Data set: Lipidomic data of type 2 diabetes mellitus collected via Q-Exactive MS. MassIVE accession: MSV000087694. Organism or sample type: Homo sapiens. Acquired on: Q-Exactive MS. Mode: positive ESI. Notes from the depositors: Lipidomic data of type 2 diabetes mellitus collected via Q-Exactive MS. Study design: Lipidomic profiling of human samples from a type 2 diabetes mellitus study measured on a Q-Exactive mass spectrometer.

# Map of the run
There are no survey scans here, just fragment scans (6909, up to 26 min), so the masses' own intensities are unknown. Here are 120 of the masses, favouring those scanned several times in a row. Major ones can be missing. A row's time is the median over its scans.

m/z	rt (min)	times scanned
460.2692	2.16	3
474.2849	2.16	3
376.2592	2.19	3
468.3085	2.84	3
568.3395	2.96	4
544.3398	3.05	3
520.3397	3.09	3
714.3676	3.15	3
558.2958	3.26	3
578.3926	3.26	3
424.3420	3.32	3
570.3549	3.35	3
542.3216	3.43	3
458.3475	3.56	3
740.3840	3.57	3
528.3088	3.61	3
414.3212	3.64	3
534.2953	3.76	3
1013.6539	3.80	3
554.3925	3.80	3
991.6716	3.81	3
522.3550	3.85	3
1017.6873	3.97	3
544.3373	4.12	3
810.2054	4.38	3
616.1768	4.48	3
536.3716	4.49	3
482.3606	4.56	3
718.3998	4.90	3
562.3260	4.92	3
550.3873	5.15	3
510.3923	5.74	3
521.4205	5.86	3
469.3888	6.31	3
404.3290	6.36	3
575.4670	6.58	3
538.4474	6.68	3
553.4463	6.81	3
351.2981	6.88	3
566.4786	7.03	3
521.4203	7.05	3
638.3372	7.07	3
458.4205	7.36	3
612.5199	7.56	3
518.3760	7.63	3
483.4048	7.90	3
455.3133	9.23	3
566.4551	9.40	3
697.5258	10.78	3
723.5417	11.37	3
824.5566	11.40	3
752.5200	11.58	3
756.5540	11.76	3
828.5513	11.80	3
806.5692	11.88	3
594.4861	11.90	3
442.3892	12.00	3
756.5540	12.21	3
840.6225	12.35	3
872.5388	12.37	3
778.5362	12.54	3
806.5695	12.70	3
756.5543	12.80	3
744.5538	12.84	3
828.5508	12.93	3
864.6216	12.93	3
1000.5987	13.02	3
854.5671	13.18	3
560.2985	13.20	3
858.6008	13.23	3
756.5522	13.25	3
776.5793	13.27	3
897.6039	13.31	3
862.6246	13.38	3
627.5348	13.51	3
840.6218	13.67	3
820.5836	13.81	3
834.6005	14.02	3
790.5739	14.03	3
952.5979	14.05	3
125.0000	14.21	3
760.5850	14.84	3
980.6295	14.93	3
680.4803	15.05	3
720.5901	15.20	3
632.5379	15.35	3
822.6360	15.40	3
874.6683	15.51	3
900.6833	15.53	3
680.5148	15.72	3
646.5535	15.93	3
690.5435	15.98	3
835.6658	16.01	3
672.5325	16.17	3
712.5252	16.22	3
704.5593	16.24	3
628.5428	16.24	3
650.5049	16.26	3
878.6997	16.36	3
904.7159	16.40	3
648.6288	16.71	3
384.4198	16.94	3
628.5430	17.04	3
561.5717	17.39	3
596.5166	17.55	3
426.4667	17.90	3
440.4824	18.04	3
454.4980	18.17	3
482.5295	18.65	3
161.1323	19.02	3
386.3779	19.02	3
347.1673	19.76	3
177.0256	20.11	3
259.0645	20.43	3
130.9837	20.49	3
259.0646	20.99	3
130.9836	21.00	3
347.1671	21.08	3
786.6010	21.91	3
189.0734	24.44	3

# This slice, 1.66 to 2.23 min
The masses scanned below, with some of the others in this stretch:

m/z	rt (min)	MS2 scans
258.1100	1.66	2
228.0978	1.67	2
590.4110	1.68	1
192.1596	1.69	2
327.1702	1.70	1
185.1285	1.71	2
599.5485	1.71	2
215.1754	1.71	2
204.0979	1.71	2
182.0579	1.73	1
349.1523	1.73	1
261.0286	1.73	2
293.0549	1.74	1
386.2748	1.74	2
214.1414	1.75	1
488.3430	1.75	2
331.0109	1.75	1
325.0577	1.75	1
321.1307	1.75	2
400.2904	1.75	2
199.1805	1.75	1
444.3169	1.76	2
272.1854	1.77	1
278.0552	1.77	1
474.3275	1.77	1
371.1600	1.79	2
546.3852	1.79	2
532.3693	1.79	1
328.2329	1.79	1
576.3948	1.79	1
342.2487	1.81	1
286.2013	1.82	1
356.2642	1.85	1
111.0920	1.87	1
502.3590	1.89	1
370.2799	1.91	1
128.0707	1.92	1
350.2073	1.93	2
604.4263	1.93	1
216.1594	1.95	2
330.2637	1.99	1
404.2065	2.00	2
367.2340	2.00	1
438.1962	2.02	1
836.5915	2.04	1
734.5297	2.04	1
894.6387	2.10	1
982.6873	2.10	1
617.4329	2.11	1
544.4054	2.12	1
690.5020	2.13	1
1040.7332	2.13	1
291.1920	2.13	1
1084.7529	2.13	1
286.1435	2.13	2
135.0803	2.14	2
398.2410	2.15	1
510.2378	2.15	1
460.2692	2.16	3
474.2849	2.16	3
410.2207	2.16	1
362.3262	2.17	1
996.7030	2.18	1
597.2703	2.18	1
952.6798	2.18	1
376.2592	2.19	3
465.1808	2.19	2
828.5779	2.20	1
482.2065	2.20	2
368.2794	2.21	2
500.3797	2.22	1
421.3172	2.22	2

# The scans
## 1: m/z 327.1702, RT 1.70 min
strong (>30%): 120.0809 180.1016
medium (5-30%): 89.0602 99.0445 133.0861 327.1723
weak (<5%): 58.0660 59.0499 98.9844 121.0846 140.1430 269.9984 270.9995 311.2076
Likely COC(=O)C(Cc1ccccc1)NC(=O)C(N)Cc1ccccc1 or a close isomer (C19H22N2O3, [M+H]+).
Peak formulas, by exact mass: m/z 99.0445 C5H7O2+; m/z 120.0809 C8H10N+; m/z 180.1016 C10H14NO2+; m/z 327.1723 C19H23N2O3+ precursor

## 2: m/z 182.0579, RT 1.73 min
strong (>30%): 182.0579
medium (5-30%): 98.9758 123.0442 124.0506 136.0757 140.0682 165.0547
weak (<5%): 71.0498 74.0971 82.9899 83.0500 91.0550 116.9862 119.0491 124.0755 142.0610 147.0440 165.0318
Ion formula probably C7H13KNO2+. Another ion of the same compound would help confirm this.

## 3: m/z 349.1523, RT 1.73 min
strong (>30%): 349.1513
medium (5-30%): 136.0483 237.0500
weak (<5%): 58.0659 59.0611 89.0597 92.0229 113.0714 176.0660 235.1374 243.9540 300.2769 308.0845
Comes out with scan 1, and the two masses fit one molecule, C19H22N2O3, as [M+H]+ there and [M+Na]+ here. The ion is then C19H22N2NaO3+.

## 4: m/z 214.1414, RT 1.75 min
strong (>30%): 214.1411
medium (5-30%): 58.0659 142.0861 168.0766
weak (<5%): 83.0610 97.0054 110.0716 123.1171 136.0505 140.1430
[M+Na]+ of C9H21NO3; best candidate, uncertain: Triisopropanolamine, CC(O)CN(CC(C)O)CC(C)O.
Chance of each structure for C9H21NO3 [M+Na]+: 0.62 Triisopropanolamine, CC(O)CN(CC(C)O)CC(C)O; 0.38 other
Peak formulas, by exact mass: m/z 58.0659 C3H8N+; m/z 123.1171 C9H15+; m/z 140.1430 C9H18N+; m/z 214.1411 C9H21NNaO3+ precursor

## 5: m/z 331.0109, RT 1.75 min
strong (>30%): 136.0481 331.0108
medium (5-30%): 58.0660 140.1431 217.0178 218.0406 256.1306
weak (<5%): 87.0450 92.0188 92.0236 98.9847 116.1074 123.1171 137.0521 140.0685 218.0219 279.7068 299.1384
Composition C7H18KO8P2+; not identified further. Another ion of the same compound would help confirm this.

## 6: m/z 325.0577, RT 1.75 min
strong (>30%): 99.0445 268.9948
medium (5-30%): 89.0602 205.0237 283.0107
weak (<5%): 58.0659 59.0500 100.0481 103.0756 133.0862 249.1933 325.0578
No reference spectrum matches. No formula scored well. Losses from the precursor: C3H6 to 283.0107, C4H8 to 268.9948. By mass alone: 99.0445 C5H7O2+, 89.0602 C4H9O2+.

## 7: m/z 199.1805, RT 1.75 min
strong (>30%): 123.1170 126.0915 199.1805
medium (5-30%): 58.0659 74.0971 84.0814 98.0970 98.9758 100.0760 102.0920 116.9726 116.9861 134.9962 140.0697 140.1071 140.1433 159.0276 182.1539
Likely formula C11H22N2O ([M+H]+, ion C11H23N2O+).
Chance of each structure for C11H22N2O [M+H]+: 0.41 N-(2,2,6,6-tetramethylpiperidin-4-yl)acetamide, CC(=O)NC1CC(C)(C)NC(C)(C)C1; 0.59 other
Peak formulas, by exact mass: m/z 58.0659 C3H8N+; m/z 74.0971 C4H12N+; m/z 84.0814 C5H10N+; m/z 98.0970 C6H12N+; m/z 100.0760 C5H10NO+; m/z 102.0920 C5H12NO+; m/z 123.1170 C9H15+; m/z 126.0915 C7H12NO+; m/z 140.1071 C8H14NO+; m/z 140.1433 C9H18N+; m/z 182.1539 C11H20NO+; m/z 199.1805 C11H23N2O+ precursor

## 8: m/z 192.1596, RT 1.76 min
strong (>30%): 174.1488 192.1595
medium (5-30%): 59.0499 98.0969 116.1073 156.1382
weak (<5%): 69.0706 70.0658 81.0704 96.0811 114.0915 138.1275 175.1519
Appears at about the same time as scan 4, and together they fit one molecule, C9H21NO3, as [M+Na]+ there and [M+H]+ here. [M+H]+, C9H21NO3, CC(O)CN(CC(C)O)CC(C)O, Triisopropanolamine [level 2].
Peak formulas, by exact mass: m/z 59.0499 C3H7O+; m/z 81.0704 C6H9+; m/z 96.0811 C6H10N+; m/z 98.0969 C6H12N+; m/z 114.0915 C6H12NO+; m/z 116.1073 C6H14NO+; m/z 138.1275 C9H16N+; m/z 156.1382 C9H18NO+; m/z 174.1488 C9H20NO2+; m/z 192.1595 C9H22NO3+ precursor

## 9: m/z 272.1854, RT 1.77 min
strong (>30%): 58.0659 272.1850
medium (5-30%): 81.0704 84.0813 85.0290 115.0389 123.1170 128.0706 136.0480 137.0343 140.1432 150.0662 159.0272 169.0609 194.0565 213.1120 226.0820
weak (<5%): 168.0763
Likely formula C14H25NO4 ([M+H]+, ion C14H26NO4+). Likely class: Fatty Acyls.
Chance of each structure for C14H25NO4 [M+H]+: 0.44 CC1(C)CC(OC(=O)CCCC(=O)O)CC(C)(C)N1; 0.16 COC(=O)CCC(=O)OC1CC(C)(C)NC(C)(C)C1; 0.06 CC(CC(=O)OC1CC(C)(C)NC(C)(C)C1)C(=O)O; 0.34 other
Peak formulas, by exact mass: m/z 58.0659 C3H8N+; m/z 81.0704 C6H9+; m/z 84.0813 C5H10N+; m/z 85.0290 C4H5O2+; m/z 115.0389 C5H7O3+; m/z 123.1170 C9H15+; m/z 128.0706 C6H10NO2+; m/z 140.1432 C9H18N+; m/z 213.1120 C11H17O4+; m/z 272.1850 C14H26NO4+ precursor

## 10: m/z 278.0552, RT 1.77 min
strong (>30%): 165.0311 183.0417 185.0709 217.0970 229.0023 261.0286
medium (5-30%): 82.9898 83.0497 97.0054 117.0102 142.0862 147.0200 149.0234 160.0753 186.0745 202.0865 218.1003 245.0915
Ion formula probably C6H18NO7P2+.

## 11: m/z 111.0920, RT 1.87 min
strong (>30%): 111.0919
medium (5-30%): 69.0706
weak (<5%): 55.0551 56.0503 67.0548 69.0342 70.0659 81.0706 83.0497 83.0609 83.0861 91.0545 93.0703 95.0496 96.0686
Composition C6H11N2+; not identified further.
Peak formulas, by exact mass: m/z 55.0551 C4H7+; m/z 56.0503 C3H6N+; m/z 67.0548 C5H7+; m/z 69.0706 C5H9+; m/z 70.0659 C4H8N+; m/z 83.0609 C4H7N2+; m/z 111.0919 C6H11N2+ precursor

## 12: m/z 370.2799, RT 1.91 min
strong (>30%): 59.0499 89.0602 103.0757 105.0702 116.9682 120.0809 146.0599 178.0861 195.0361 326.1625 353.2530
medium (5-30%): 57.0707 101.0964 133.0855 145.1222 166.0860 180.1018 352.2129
Composition C17H40NO7+; not identified further. Likely class: Organooxygen compounds.
Peak formulas, by exact mass: m/z 57.0707 C4H9+; m/z 59.0499 C3H7O+; m/z 89.0602 C4H9O2+; m/z 101.0964 C6H13O+; m/z 103.0757 C5H11O2+; m/z 105.0702 C8H9+; m/z 133.0855 C6H13O3+; m/z 145.1222 C8H17O2+; m/z 166.0860 C9H12NO2+; m/z 180.1018 C10H14NO2+

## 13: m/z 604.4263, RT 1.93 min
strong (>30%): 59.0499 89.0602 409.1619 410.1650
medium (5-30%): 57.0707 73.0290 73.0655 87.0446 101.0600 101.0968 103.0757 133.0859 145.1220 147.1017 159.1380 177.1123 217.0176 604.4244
Likely formula C28H58O12 ([M+NH4]+, ion C28H62NO12+). Likely class: Organooxygen compounds.
Peak formulas, by exact mass: m/z 57.0707 C4H9+; m/z 59.0499 C3H7O+; m/z 73.0290 C3H5O2+; m/z 73.0655 C4H9O+; m/z 87.0446 C4H7O2+; m/z 89.0602 C4H9O2+; m/z 101.0600 C5H9O2+; m/z 101.0968 C6H13O+; m/z 103.0757 C5H11O2+; m/z 133.0859 C6H13O3+; m/z 145.1220 C8H17O2+; m/z 147.1017 C7H15O3+; m/z 159.1380 C9H19O2+; m/z 177.1123 C8H17O4+; m/z 604.4244 C28H62NO12+ precursor

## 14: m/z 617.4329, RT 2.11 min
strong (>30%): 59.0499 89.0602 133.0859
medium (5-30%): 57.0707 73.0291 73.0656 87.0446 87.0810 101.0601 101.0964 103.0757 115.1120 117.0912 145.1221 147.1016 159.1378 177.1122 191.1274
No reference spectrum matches. No formula scored well. By mass alone: 147.1016 C7H15O3+, 133.0859 C6H13O3+, 117.0912 C6H13O2+, 115.1120 C7H15O+, 103.0757 C5H11O2+, 101.0964 C6H13O+, 101.0601 C5H9O2+, 89.0602 C4H9O2+, 87.0810 C5H11O+, 87.0446 C4H7O2+, 73.0291 C3H5O2+.

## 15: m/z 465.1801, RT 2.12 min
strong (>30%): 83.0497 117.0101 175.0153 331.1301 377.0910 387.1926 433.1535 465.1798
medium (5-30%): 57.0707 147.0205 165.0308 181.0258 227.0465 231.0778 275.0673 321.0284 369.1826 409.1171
Ion formula probably C20H35O8P2+. Another ion of the same compound would help confirm this.

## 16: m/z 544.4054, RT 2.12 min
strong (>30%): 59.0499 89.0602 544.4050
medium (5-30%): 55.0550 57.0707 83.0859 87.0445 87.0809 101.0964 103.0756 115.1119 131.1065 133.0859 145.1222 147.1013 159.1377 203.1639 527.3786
Ion formula probably C26H58NO10+. The call may need more than this one scan.
Peak formulas, by exact mass: m/z 55.0550 C4H7+; m/z 57.0707 C4H9+; m/z 59.0499 C3H7O+; m/z 83.0859 C6H11+; m/z 87.0445 C4H7O2+; m/z 87.0809 C5H11O+; m/z 89.0602 C4H9O2+; m/z 101.0964 C6H13O+; m/z 103.0756 C5H11O2+; m/z 115.1119 C7H15O+; m/z 131.1065 C7H15O2+; m/z 133.0859 C6H13O3+; m/z 145.1222 C8H17O2+; m/z 147.1013 C7H15O3+; m/z 159.1377 C9H19O2+; m/z 203.1639 C11H23O3+; m/z 544.4050 C26H58NO10+ precursor

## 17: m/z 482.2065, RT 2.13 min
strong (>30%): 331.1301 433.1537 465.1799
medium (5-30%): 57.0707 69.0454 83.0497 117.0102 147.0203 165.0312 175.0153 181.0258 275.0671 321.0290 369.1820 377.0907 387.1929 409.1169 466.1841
Ion formula probably C20H38NO8P2+.

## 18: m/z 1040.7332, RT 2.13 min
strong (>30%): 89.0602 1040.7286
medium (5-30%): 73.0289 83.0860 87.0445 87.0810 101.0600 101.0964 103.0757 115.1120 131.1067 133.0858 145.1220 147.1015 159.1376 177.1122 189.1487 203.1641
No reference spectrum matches. No formula scored well. By mass alone: 131.1067 C7H15O2+, 115.1120 C7H15O+, 103.0757 C5H11O2+, 101.0964 C6H13O+, 101.0600 C5H9O2+, 89.0602 C4H9O2+, 87.0810 C5H11O+, 87.0445 C4H7O2+, 83.0860 C6H11+, 73.0289 C3H5O2+.

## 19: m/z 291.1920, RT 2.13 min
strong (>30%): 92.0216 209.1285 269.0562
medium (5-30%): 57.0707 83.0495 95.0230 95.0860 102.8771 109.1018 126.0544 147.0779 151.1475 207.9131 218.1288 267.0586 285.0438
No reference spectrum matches. No formula scored well. By mass alone: 109.1018 C8H13+, 95.0860 C7H11+, 83.0495 C5H7O+.

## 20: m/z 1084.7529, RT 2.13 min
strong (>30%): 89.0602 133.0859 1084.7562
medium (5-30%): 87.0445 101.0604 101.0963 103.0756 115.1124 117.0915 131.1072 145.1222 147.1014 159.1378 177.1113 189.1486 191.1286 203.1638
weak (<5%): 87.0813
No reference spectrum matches. No formula scored well. By mass alone: 133.0859 C6H13O3+, 131.1072 C7H15O2+, 117.0915 C6H13O2+, 115.1124 C7H15O+, 103.0756 C5H11O2+, 101.0963 C6H13O+, 101.0604 C5H9O2+, 89.0602 C4H9O2+, 87.0445 C4H7O2+.

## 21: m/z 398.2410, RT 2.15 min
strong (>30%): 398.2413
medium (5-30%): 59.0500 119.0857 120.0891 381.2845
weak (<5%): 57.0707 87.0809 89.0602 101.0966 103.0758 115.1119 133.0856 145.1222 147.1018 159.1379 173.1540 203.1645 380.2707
Likely formula C21H33N3O3 ([M+Na]+, ion C21H33N3NaO3+). Another ion of the same compound would help confirm this.
Peak formulas, by exact mass: m/z 57.0707 C4H9+; m/z 59.0500 C3H7O+; m/z 101.0966 C6H13O+; m/z 103.0758 C5H11O2+; m/z 115.1119 C7H15O+; m/z 119.0857 C9H11+; m/z 159.1379 C9H19O2+; m/z 398.2413 C21H33N3NaO3+ precursor

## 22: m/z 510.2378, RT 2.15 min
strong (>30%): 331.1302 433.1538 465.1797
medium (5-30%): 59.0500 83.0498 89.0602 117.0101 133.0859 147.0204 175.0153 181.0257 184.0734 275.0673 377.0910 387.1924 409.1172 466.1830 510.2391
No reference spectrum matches. No formula scored well. By mass alone: 133.0859 C6H13O3+, 89.0602 C4H9O2+, 83.0498 C5H7O+.

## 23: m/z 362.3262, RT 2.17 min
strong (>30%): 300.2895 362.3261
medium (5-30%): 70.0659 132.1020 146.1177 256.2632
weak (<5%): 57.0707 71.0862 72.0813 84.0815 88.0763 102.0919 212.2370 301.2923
Composition C20H44NO4+; not identified further.

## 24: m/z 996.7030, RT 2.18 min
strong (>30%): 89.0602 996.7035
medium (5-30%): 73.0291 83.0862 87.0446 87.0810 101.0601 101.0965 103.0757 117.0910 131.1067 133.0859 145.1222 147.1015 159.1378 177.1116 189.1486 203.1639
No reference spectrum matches. No formula scored well. By mass alone: 133.0859 C6H13O3+, 131.1067 C7H15O2+, 117.0910 C6H13O2+, 103.0757 C5H11O2+, 101.0965 C6H13O+, 101.0601 C5H9O2+, 89.0602 C4H9O2+, 87.0810 C5H11O+, 87.0446 C4H7O2+, 83.0862 C6H11+, 73.0291 C3H5O2+.

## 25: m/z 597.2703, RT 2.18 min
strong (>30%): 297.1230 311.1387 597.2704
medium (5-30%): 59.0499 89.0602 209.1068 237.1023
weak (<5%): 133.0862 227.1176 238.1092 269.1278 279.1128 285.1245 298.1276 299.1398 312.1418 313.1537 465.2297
Ion formula probably C34H37N4O6+.

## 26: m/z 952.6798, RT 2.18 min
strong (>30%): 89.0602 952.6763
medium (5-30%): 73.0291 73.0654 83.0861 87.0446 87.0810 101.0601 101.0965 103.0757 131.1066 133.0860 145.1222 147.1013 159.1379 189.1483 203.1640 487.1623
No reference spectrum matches. No formula scored well. By mass alone: 133.0860 C6H13O3+, 131.1066 C7H15O2+, 103.0757 C5H11O2+, 101.0965 C6H13O+, 101.0601 C5H9O2+, 89.0602 C4H9O2+, 87.0810 C5H11O+, 87.0446 C4H7O2+, 83.0861 C6H11+, 73.0654 C4H9O+, 73.0291 C3H5O2+.

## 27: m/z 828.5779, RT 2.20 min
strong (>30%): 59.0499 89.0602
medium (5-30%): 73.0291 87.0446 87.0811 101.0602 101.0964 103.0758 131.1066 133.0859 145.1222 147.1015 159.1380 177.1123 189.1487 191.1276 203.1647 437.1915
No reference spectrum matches. No formula scored well. By mass alone: 159.1380 C9H19O2+, 133.0859 C6H13O3+, 103.0758 C5H11O2+, 101.0964 C6H13O+, 101.0602 C5H9O2+, 89.0602 C4H9O2+, 87.0811 C5H11O+, 87.0446 C4H7O2+, 73.0291 C3H5O2+.

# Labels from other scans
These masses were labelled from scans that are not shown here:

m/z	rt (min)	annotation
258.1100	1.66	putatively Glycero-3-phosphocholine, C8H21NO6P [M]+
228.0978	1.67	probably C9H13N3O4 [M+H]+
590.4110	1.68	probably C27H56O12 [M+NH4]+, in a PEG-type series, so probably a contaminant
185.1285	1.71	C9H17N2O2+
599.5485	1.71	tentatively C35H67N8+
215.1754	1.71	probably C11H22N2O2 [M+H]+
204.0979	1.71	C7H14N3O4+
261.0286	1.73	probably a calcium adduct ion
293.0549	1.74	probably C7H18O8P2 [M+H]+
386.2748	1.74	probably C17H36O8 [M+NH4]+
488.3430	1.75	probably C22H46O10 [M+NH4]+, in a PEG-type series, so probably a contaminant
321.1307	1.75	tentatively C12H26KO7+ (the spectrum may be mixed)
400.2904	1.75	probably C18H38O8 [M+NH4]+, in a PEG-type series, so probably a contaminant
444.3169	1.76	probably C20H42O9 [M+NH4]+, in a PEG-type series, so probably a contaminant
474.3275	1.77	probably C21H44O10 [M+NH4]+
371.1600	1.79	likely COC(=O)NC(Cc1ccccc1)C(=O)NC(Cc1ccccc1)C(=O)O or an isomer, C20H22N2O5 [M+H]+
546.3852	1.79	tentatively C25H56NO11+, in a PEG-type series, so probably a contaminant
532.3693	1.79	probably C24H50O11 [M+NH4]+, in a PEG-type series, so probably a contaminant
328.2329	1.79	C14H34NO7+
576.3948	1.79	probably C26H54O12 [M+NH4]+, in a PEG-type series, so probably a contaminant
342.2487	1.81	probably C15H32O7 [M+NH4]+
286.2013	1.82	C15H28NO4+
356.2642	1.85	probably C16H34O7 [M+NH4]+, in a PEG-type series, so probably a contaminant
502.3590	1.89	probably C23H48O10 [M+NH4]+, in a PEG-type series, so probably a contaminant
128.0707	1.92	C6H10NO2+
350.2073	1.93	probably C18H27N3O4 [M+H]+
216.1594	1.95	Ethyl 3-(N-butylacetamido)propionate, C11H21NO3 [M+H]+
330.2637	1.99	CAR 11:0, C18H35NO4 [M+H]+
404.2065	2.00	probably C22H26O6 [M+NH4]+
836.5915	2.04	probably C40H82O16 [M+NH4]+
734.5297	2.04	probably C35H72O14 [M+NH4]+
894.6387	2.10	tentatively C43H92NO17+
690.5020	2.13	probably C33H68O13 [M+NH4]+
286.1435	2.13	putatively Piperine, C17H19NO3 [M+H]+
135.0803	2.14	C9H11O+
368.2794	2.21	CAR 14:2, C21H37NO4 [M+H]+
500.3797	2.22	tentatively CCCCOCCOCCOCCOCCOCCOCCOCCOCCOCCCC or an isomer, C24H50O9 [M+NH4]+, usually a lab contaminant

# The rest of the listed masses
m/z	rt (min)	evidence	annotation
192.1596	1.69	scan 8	putatively Triisopropanolamine, C9H21NO3 [M+H]+, usually a lab contaminant
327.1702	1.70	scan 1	likely COC(=O)C(Cc1ccccc1)NC(=O)C(N)Cc1ccccc1 or an isomer, C19H22N2O3 [M+H]+
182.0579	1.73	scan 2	tentatively C7H13KNO2+
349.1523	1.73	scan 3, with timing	probably [M+Na]+ of the molecule that gives 327.1702 (likely COC(=O)C(Cc1ccccc1)NC(=O)C(N)Cc1ccccc1 or an isomer)
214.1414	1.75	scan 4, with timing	probably [M+Na]+ of the molecule that gives 192.1596 (putatively Triisopropanolamine), usually a lab contaminant
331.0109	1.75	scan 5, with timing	probably [M+K]+ of the molecule that gives 293.0549 (C7H18O8P2)
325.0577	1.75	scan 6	not assigned
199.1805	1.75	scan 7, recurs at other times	probably C11H22N2O [M+H]+ (perhaps background, or a peak's tail)
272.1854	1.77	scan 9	probably C14H25NO4 [M+H]+
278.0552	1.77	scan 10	tentatively C6H18NO7P2+
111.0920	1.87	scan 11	C6H11N2+
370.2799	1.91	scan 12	C17H40NO7+
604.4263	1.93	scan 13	probably C28H58O12 [M+NH4]+
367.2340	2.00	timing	probably [M+NH4]+ of the molecule that gives 350.2073 (C18H27N3O4)
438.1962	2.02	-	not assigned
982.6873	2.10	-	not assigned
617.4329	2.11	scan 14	not assigned
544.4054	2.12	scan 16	tentatively C26H58NO10+
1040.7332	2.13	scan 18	not assigned
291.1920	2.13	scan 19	not assigned
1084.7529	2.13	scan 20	not assigned
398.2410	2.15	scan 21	probably C21H33N3O3 [M+Na]+
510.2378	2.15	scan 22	not assigned
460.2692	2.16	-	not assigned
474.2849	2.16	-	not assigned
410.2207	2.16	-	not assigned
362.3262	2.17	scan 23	probably C20H44NO4+
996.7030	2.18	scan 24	not assigned
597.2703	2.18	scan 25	tentatively C34H37N4O6+
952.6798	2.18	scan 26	not assigned
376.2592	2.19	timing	probably [M+H]+ of the molecule that gives 398.2410 (C21H33N3O3)
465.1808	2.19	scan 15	tentatively C20H35O8P2+
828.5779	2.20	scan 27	not assigned
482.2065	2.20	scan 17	tentatively C20H38NO8P2+
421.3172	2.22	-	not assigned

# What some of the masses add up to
- At 1.69 min, 2 masses probably come from one molecule, putatively Triisopropanolamine (C9H21NO3), usually a lab contaminant: 192.1596 [M+H]+ and 214.1414 [M+Na]+.
- At 1.70 min, 2 masses probably come from one molecule, likely COC(=O)C(Cc1ccccc1)NC(=O)C(N)Cc1ccccc1 or an isomer (C19H22N2O3): 327.1702 [M+H]+ and 349.1523 [M+Na]+.
- At 1.74 min, 2 masses probably come from one molecule, C7H18O8P2: 293.0549 [M+H]+ and 331.0109 [M+K]+.
- At 1.93 min, 2 masses probably come from one molecule, C18H27N3O4: 350.2073 [M+H]+ and 367.2340 [M+NH4]+.
- At 2.15 min, 2 masses probably come from one molecule, C21H33N3O3: 398.2410 [M+Na]+ and 376.2592 [M+H]+.